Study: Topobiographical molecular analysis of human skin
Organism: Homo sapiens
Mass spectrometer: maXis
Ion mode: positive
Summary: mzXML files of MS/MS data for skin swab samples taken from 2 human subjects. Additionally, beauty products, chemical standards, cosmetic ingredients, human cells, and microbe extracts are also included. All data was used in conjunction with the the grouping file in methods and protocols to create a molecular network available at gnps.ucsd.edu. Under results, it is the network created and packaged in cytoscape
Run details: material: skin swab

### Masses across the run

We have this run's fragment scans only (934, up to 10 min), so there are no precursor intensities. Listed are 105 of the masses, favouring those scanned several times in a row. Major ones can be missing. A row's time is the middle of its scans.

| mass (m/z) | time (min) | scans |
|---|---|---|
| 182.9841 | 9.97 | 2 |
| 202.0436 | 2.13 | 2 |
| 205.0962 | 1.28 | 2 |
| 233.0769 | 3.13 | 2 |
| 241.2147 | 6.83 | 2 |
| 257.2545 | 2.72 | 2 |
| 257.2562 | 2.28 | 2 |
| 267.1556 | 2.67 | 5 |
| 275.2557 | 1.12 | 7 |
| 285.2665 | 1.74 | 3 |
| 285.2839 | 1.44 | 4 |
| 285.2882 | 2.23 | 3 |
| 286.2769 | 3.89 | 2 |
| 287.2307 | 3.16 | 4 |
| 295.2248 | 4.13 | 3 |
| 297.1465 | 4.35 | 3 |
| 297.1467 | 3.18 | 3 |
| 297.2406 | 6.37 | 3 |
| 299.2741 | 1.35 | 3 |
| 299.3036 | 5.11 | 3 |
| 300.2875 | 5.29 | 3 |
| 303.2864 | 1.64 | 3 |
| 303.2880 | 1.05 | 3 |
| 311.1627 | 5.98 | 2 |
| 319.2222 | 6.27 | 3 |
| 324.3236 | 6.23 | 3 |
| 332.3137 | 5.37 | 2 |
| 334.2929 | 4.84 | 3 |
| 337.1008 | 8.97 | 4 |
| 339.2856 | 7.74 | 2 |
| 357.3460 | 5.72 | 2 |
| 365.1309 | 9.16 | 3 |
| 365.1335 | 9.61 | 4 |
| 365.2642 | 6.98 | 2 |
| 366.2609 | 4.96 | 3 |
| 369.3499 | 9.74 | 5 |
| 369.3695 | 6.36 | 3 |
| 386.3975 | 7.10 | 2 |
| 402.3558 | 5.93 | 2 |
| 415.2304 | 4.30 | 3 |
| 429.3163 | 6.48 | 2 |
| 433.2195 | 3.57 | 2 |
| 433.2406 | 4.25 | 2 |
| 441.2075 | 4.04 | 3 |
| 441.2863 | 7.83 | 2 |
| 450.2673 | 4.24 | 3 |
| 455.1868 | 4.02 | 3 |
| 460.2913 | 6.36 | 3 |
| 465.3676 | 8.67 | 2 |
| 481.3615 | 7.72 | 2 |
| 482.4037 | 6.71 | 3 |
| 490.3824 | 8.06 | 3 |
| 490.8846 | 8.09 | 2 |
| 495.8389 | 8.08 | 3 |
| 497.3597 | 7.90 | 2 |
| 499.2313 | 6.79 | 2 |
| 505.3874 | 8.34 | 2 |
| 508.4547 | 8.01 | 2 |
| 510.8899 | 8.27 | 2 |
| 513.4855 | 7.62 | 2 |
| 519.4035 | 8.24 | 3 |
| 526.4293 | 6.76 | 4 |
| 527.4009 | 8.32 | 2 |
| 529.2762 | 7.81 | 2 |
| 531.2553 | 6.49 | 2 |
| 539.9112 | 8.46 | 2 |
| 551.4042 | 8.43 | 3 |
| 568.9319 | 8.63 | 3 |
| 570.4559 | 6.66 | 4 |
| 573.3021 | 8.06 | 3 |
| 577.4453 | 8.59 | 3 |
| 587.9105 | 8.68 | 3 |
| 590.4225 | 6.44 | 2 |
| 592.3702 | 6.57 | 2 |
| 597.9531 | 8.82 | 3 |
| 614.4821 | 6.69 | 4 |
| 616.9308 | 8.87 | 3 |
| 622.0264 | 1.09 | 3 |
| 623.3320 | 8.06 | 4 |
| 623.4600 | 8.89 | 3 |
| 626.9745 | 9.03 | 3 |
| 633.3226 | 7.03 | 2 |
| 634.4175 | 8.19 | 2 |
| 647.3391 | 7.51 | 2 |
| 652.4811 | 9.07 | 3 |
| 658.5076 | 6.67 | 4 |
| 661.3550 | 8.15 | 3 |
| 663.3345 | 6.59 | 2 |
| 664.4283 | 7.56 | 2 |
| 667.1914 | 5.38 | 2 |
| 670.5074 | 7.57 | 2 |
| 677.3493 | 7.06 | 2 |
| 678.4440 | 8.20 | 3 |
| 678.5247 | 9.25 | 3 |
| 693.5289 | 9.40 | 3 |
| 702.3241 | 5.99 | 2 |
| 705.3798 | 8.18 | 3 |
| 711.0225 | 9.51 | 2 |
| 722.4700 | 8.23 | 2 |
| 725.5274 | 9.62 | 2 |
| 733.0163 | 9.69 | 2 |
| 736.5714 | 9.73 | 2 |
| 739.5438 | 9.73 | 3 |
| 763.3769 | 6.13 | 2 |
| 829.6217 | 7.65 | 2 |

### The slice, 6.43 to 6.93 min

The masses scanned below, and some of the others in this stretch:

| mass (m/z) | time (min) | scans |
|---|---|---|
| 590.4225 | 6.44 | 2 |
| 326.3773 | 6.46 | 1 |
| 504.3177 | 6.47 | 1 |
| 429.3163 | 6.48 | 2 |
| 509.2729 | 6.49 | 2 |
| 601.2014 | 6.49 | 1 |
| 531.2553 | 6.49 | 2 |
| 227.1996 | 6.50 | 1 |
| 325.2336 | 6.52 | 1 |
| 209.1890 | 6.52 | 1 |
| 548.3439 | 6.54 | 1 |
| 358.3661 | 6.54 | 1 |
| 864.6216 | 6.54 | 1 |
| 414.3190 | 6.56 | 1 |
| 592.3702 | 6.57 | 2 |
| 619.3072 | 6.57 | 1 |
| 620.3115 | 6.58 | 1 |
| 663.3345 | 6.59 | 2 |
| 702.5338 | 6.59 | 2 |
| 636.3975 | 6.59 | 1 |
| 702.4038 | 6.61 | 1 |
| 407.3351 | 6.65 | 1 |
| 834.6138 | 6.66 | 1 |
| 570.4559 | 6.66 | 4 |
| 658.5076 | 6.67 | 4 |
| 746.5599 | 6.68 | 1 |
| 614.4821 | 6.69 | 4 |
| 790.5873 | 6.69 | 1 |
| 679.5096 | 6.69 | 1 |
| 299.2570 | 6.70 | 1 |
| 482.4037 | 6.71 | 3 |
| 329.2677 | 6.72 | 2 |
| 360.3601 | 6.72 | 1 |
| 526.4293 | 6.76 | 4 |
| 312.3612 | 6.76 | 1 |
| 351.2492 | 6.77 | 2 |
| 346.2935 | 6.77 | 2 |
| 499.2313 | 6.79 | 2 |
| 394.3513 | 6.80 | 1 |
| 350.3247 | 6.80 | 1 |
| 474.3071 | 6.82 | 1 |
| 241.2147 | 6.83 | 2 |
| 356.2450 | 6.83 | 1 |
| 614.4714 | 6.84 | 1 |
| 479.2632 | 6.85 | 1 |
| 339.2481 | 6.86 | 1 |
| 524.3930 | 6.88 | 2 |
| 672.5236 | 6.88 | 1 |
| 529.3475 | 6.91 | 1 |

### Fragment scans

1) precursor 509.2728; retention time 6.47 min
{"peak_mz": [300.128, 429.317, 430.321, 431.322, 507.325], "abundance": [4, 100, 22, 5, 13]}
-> [M+Na]+ of C22H46O9S; a weak lead is C12-alkyl-5-ethoxy-sulfate, CCCCCCCCCCCCOCCOCCOCCOCCOCCOS(=O)(=O)O or something close to it. This scan alone may not settle the call.
Fragment ions: 429.317 C22H46NaO6+ loss of SO3

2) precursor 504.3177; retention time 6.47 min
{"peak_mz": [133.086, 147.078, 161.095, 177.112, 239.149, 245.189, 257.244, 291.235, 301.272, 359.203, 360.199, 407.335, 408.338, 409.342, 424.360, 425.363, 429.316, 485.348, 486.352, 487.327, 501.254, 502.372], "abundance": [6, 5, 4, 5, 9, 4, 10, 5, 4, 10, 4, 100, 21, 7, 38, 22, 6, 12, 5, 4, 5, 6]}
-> Appears at about the same time as scan 1, and the two masses fit one molecule, C22H46O9S, as [M+Na]+ there and [M+NH4]+ here. [M+NH4]+ of C22H46O9S; a weak lead is C12-alkyl-5-ethoxy-sulfate, CCCCCCCCCCCCOCCOCCOCCOCCOCCOS(=O)(=O)O or something close to it.
Fragment ions: 407.335 C22H47O6+ loss of H3NO3S; 301.272 C18H37O3+; 291.235 C16H35O2S+; 257.244 C16H33O2+; 245.189 C17H25O+; 239.149 C10H23O6+; 177.112 C8H17O4+; 161.095 C11H13O+; 133.086 C6H13O3+

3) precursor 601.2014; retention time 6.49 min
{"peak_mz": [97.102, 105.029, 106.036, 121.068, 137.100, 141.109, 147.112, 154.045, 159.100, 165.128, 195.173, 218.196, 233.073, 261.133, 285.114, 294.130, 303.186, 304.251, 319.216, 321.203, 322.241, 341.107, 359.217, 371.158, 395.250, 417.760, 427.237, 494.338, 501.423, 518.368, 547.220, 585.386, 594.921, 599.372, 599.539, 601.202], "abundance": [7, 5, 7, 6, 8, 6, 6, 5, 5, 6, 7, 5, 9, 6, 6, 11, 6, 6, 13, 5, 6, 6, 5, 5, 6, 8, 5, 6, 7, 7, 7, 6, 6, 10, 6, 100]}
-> Tentative composition C32H34NaO10+. This ion alone may not settle the call.

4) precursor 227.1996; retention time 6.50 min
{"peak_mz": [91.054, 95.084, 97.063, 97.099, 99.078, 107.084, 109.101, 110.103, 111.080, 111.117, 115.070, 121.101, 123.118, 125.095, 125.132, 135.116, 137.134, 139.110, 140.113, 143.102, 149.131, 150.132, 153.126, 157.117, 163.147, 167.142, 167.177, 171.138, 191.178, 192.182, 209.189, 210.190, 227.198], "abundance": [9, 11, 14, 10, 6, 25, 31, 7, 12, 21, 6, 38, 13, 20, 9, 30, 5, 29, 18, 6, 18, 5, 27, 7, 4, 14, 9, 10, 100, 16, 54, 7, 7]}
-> Likely formula C14H26O2 ([M+H]+, ion C14H27O2+).
Possible structures for C14H26O2 [M+H]+ (probability): delta-Tetradecalactone, CCCCCCCCCC1CCCC(=O)O1, p=19%; none of these, p=81%
Fragment ions: 227.198 precursor; 209.189 C14H25O+ loss of H2O; 191.178 C14H23+ loss of 2 H2O; 171.138 C10H19O2+ loss of C4H8; 167.177 C12H23+ loss of C2H4O2; 167.142 C11H19O+ loss of C3H8O; 163.147 C12H19+; 153.126 C10H17O+ loss of C4H10O; 149.131 C11H17+; 139.110 C9H15O+ loss of C5H12O; 125.132 C9H17+; 125.095 C8H13O+; 123.118 C9H15+; 121.101 C9H13+; 111.117 C8H15+; 111.080 C7H11O+; 109.101 C8H13+; 107.084 C8H11+; 97.063 C6H9O+; 95.084 C7H11+; 91.054 C7H7+

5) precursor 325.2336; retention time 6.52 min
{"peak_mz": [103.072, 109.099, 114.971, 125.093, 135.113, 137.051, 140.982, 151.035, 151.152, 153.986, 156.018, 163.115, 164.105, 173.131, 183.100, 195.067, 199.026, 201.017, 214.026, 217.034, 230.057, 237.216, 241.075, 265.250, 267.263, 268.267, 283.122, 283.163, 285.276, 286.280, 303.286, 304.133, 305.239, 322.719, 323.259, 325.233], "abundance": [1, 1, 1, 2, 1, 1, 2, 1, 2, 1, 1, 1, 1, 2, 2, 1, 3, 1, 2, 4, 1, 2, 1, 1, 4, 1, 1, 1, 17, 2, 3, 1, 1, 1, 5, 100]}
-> Tentative composition C17H34NaO4+. This ion alone may not settle the call.

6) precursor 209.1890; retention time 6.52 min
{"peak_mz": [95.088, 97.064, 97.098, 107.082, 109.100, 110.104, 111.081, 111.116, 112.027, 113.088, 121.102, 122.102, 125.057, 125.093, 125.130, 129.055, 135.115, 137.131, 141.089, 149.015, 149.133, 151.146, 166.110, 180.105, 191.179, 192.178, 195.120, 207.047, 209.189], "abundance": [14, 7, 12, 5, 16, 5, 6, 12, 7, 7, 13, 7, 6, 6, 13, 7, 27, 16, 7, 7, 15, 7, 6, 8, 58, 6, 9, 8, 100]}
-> Elutes with scan 4, and the two masses fit one molecule, C14H26O2, as [M+H]+ there and [M+H-H2O]+ here. The ion is then C14H25O+.
Fragment ions: 209.189 precursor; 191.179 C14H23+ loss of H2O; 151.146 C11H19+ loss of C3H6O; 149.133 C11H17+ loss of C3H8O; 137.131 C10H17+ loss of C4H8O; 135.115 C10H15+ loss of C4H10O; 125.130 C9H17+ loss of C5H8O; 121.102 C9H13+ loss of C5H12O; 111.116 C8H15+ loss of C6H10O; 111.081 C7H11O+ loss of C7H14; 109.100 C8H13+; 97.064 C6H9O+

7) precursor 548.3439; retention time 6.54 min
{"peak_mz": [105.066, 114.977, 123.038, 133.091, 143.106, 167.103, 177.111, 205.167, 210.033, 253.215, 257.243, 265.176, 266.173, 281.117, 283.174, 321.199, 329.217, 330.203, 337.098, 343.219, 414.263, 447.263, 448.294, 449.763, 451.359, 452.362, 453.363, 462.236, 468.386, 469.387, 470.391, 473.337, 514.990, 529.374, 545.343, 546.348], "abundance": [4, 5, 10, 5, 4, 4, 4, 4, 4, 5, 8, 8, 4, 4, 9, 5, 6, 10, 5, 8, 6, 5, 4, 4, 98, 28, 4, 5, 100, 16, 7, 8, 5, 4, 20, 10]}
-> Tentative composition C24H54NO10S+.

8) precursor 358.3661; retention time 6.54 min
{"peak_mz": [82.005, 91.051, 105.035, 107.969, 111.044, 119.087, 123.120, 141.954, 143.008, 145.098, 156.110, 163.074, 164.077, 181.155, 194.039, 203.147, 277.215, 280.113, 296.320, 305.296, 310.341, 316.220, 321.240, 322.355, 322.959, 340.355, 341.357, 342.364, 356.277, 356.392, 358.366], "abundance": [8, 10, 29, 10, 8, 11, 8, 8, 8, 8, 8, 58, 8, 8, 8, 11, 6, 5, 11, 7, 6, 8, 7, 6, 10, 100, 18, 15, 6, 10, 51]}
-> The ion is C22H48NO2+. This scan alone may not settle the call.

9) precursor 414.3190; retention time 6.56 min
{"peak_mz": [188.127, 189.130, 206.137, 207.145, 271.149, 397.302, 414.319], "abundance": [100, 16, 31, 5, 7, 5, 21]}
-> Tentative composition C23H44NO5+. This scan alone may not settle the call.
Fragment ions: 414.319 precursor; 271.149 C14H23O5+; 206.137 C9H20NO4+; 188.127 C9H18NO3+

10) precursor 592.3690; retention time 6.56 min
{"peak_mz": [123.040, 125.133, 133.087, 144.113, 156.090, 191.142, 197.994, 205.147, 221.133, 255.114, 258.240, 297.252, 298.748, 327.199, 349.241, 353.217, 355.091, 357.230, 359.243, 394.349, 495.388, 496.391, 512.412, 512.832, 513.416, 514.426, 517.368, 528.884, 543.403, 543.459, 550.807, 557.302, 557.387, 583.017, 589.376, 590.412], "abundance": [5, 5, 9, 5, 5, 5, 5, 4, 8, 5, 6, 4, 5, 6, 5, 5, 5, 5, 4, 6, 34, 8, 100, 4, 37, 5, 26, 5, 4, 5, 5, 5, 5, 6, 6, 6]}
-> Tentative composition C26H58NO11S+. This scan alone may not settle the call.

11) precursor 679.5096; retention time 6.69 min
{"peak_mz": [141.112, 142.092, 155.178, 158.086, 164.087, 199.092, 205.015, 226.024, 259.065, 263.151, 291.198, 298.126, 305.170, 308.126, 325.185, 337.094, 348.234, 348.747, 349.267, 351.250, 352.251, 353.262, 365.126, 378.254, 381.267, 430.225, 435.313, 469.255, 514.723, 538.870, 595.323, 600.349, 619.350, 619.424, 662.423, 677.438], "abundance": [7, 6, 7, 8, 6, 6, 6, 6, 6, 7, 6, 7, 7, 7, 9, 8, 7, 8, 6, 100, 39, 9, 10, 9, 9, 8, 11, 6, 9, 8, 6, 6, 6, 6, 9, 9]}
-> Tentative composition C38H72NaO8+. This scan alone may not settle the call.
Fragment ions: 353.262 C19H38NaO4+; 349.267 C20H38NaO3+; 325.185 C14H29O8+; 199.092 C8H16NaO4+; 155.178 C11H23+

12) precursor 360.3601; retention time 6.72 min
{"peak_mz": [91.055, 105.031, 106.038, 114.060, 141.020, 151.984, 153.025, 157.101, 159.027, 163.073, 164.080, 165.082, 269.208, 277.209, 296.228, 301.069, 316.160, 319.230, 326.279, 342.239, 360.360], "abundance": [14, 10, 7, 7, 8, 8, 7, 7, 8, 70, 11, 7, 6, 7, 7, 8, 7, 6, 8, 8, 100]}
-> Tentative composition C25H46N+. This scan alone may not settle the call.

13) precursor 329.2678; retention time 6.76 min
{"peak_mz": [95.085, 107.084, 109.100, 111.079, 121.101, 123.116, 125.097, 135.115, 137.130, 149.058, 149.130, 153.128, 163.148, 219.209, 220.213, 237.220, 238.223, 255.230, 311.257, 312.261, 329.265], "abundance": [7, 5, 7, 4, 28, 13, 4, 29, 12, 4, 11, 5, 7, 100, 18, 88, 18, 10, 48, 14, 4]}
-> Probably MG 16:1, C19H36O4, as [M+H]+.
Fragment ions: 329.265 precursor; 311.257 C19H35O3+ loss of H2O; 255.230 C16H31O2+ loss of C3H6O2; 237.220 C16H29O+ loss of C3H8O3; 219.209 C16H27+; 163.148 C12H19+; 153.128 C10H17O+; 149.130 C11H17+; 137.130 C10H17+; 135.115 C10H15+; 125.097 C8H13O+; 123.116 C9H15+; 121.101 C9H13+; 111.079 C7H11O+; 109.100 C8H13+; 107.084 C8H11+; 95.085 C7H11+

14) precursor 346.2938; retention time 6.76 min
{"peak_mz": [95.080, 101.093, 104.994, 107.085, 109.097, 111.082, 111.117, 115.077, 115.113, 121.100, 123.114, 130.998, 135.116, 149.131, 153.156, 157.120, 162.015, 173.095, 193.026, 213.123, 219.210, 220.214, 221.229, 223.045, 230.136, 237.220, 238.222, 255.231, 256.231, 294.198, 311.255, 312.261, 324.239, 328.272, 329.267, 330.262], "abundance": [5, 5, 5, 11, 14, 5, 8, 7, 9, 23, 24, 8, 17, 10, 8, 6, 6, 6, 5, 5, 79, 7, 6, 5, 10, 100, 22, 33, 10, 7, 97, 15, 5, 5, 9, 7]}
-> Appears at about the same time as scan 13, and together they fit one molecule, C19H36O4, as [M+H]+ there and [M+NH4]+ here. The ion is then C19H40NO4+.
Fragment ions: 330.262 C18H36NO4+ loss of CH4; 329.267 C19H37O4+ loss of NH3; 311.255 C19H35O3+ loss of H2O + NH3; 255.231 C16H31O2+ loss of C3H9NO2; 237.220 C16H29O+; 219.210 C16H27+; 157.120 C9H17O2+; 149.131 C11H17+; 135.116 C10H15+; 123.114 C9H15+; 121.100 C9H13+; 115.113 C7H15O+; 111.117 C8H15+; 111.082 C7H11O+; 107.085 C8H11+

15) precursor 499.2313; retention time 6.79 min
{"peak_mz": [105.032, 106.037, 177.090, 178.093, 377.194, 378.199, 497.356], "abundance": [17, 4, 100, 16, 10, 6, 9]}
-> Tentative composition C28H35O8+. This ion alone may not settle the call.
Fragment ions: 377.194 C21H29O6+; 177.090 C11H13O2+; 105.032 C7H5O+

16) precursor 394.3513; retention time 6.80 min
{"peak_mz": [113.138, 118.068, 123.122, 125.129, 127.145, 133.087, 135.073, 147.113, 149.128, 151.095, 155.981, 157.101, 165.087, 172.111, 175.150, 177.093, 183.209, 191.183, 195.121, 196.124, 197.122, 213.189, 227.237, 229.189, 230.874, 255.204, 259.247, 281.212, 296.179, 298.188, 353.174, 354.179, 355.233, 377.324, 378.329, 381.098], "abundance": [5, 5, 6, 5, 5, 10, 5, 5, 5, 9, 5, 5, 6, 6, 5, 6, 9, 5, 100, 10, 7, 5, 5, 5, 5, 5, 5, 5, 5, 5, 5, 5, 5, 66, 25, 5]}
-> Tentative composition C21H48NO5+. Class: Organooxygen compounds.
Possible structures for C21H44O5 [M+NH4]+ (probability): 2-[2-[2-(2-tridecoxyethoxy)ethoxy]ethoxy]ethanol, CCCCCCCCCCCCCOCCOCCOCCOCCO, p=11%; none of these, p=89%
Fragment ions: 377.324 C21H45O5+ loss of NH3; 195.121 C8H19O5+; 183.209 C13H27+; 151.095 C6H15O4+

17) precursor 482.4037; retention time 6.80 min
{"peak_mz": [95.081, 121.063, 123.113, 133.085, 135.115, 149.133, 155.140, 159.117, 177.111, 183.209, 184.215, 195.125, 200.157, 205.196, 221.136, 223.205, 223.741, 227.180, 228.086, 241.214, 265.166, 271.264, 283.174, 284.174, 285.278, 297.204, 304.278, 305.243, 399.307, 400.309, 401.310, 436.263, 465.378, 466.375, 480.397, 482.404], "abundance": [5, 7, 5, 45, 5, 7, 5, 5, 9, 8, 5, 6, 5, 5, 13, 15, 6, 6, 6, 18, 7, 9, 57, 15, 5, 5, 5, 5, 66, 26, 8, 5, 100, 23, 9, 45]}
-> Tentative composition C25H56NO7+. Class: Organooxygen compounds. This scan alone may not settle the call.
Fragment ions: 482.404 precursor; 466.375 C24H52NO7+ loss of CH4; 465.378 C25H53O7+ loss of NH3; 283.174 C12H27O7+; 241.214 C15H29O2+; 227.180 C17H23+; 223.205 C15H27O+; 205.196 C15H25+; 183.209 C13H27+; 159.117 C12H15+; 155.140 C10H19O+; 149.133 C11H17+; 135.115 C10H15+; 121.063 C8H9O+

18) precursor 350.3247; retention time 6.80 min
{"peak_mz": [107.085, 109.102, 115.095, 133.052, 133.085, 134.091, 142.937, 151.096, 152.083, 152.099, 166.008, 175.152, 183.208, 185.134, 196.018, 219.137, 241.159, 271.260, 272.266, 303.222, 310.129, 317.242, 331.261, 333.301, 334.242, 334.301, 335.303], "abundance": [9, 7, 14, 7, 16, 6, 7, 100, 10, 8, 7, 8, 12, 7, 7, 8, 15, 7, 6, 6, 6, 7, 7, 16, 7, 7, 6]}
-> Likely formula C19H40O4 ([M+NH4]+, ion C19H44NO4+). Class: Organooxygen compounds. This scan alone may not settle the call.
Fragment ions: 333.301 C19H41O4+ loss of NH3; 271.260 C17H35O2+; 183.208 C13H27+; 151.096 C6H15O4+; 109.102 C8H13+; 107.085 C8H11+

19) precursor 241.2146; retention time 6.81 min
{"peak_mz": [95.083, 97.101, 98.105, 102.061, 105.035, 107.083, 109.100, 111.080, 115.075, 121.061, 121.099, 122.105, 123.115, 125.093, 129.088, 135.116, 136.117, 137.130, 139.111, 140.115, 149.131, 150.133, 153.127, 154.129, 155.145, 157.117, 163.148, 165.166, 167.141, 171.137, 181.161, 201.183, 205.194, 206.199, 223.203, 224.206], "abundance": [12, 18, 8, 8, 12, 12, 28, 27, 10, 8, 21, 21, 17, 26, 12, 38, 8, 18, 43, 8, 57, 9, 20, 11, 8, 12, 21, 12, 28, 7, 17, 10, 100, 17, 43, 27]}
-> Likely formula C15H28O2 ([M+H]+, ion C15H29O2+).
Fragment ions: 223.203 C15H27O+ loss of H2O; 205.194 C15H25+ loss of 2 H2O; 201.183 C12H25O2+ loss of C3H4; 171.137 C10H19O2+ loss of C5H10; 167.141 C11H19O+ loss of C4H10O; 163.148 C12H19+; 153.127 C10H17O+ loss of C5H12O; 139.111 C9H15O+; 137.130 C10H17+; 129.088 C7H13O2+; 123.115 C9H15+; 121.099 C9H13+; 115.075 C6H11O2+; 111.080 C7H11O+; 109.100 C8H13+; 107.083 C8H11+; 97.101 C7H13+; 95.083 C7H11+

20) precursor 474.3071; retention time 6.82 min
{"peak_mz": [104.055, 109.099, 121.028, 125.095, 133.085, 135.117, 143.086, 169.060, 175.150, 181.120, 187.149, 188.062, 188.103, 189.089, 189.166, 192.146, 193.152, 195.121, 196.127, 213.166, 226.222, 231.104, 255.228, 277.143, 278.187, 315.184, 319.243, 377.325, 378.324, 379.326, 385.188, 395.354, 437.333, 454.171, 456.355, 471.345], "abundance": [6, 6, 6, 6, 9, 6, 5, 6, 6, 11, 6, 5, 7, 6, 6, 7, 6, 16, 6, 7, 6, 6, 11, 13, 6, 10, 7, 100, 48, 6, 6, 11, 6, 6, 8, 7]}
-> Likely formula C21H44O8S ([M+NH4]+, ion C21H48NO8S+). This scan alone may not settle the call.
Possible structures for C21H44O8S [M+NH4]+ (probability): CCCCCCCCCCCCCOCCOCCOCCOCCOS(=O)(=O)O, p=37%; none of these, p=63%
Fragment ions: 377.325 C21H45O5+ loss of H3NO3S; 319.243 C17H35O5+; 255.228 C16H31O2+; 231.104 C11H19O3S+; 213.166 C13H25S+; 189.166 C11H25S+; 189.089 C12H13O2+; 187.149 C11H23S+; 181.120 C11H17O2+; 175.150 C10H23S+; 143.086 C11H11+; 135.117 C10H15+; 133.085 C6H13O3+; 125.095 C8H13O+; 121.028 C7H5O2+; 109.099 C8H13+

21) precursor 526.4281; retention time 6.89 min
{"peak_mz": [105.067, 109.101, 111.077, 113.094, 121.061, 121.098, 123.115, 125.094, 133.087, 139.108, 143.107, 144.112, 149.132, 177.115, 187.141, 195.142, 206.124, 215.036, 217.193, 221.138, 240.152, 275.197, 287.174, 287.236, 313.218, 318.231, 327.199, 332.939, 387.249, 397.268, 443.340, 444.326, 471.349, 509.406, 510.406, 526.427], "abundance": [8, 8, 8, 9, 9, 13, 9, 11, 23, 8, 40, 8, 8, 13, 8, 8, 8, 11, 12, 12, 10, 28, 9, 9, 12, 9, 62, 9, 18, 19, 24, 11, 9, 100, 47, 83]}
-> Tentative composition C27H60NO8+. This scan alone may not settle the call.
Fragment ions: 526.427 precursor; 509.406 C27H57O8+ loss of NH3; 327.199 C14H31O8+; 287.236 C20H31O+; 275.197 C18H27O2+; 217.193 C16H25+; 149.132 C11H17+; 143.107 C8H15O2+; 125.094 C8H13O+; 123.115 C9H15+; 113.094 C7H13O+; 109.101 C8H13+

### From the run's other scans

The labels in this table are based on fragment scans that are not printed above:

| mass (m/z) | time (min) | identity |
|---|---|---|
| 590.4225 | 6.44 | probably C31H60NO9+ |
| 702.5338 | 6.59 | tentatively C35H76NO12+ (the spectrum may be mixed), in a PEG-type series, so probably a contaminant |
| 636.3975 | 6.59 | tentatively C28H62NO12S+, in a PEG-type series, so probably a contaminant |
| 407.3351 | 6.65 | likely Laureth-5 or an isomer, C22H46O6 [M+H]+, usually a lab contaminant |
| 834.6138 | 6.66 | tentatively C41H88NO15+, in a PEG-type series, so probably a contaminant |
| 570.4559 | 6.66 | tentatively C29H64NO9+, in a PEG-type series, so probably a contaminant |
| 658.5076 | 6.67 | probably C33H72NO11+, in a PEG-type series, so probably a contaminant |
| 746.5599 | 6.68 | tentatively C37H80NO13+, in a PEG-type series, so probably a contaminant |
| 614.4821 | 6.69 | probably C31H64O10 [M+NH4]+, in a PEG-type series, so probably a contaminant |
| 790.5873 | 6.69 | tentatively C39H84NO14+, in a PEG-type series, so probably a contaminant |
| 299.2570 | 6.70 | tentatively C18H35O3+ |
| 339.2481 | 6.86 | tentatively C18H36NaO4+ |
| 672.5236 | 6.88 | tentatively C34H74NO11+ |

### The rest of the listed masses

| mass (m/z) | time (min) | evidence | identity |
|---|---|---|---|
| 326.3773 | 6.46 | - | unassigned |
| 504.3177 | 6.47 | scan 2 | tentatively C12-alkyl-5-ethoxy-sulfate or an isomer, C22H46O9S [M+NH4]+, usually a lab contaminant |
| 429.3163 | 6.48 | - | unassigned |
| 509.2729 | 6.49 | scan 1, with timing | probably [M+Na]+ of the molecule that gives 504.3177 (tentatively C12-alkyl-5-ethoxy-sulfate or an isomer), usually a lab contaminant |
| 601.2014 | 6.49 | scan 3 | tentatively C32H34NaO10+ |
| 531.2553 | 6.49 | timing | probably [M+2Na-H]+ of the molecule that gives 504.3177 (tentatively C12-alkyl-5-ethoxy-sulfate or an isomer), usually a lab contaminant |
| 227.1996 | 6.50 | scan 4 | probably C14H26O2 [M+H]+ |
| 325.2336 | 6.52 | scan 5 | tentatively C17H34NaO4+ |
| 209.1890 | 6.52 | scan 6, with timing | probably [M+H-H2O]+ of the molecule that gives 227.1996 (C14H26O2) |
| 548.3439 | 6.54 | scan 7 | tentatively C24H54NO10S+, in a PEG-type series, so probably a contaminant |
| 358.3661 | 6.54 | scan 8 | probably C22H48NO2+ |
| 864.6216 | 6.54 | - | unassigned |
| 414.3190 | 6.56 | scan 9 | tentatively C23H44NO5+ |
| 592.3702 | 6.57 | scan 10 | tentatively C26H58NO11S+, in a PEG-type series, so probably a contaminant |
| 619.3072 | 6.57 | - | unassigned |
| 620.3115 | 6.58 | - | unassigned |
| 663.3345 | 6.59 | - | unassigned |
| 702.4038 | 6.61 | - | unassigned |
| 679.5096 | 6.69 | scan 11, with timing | probably [2M+Na]+ of the molecule that gives 329.2677 (likely MG 16:1) |
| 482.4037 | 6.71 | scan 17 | tentatively C25H56NO7+, in a PEG-type series, so probably a contaminant |
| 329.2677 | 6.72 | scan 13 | likely MG 16:1, C19H36O4 [M+H]+ |
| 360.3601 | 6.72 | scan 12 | tentatively C25H46N+ |
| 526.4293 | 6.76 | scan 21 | tentatively C27H60NO8+, in a PEG-type series, so probably a contaminant |
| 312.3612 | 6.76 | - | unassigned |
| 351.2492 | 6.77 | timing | probably [M+Na]+ of the molecule that gives 329.2677 (likely MG 16:1) |
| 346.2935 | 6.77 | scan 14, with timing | probably [M+NH4]+ of the molecule that gives 329.2677 (likely MG 16:1) |
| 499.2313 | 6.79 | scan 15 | tentatively C28H35O8+ |
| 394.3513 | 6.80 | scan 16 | tentatively C21H48NO5+, in a PEG-type series, so probably a contaminant |
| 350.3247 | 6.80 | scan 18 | probably C19H40O4 [M+NH4]+, in a PEG-type series, so probably a contaminant |
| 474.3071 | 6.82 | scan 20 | probably C21H44O8S [M+NH4]+ |
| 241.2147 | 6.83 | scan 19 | probably C15H28O2 [M+H]+ |
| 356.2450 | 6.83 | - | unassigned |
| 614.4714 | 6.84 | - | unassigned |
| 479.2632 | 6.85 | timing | probably [M+Na]+ of the molecule that gives 474.3071 (C21H44O8S) |
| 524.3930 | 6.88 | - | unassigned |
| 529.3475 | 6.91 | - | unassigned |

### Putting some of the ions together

- At 6.47 min, 3 masses probably come from one molecule, tentatively C12-alkyl-5-ethoxy-sulfate or an isomer (C22H46O9S), usually a lab contaminant: 504.3177 [M+NH4]+, 509.2729 [M+Na]+ and 531.2553 [M+2Na-H]+.
- At 6.50 min, 2 masses probably come from one molecule, C14H26O2: 227.1996 [M+H]+ and 209.1890 [M+H-H2O]+.
- At 6.72 min, 4 masses probably come from one molecule, likely MG 16:1 (C19H36O4): 329.2677 [M+H]+, 351.2492 [M+Na]+, 346.2935 [M+NH4]+ and 679.5096 [2M+Na]+.
- At 6.82 min, 2 masses probably come from one molecule, C21H44O8S: 474.3071 [M+NH4]+ and 479.2632 [M+Na]+.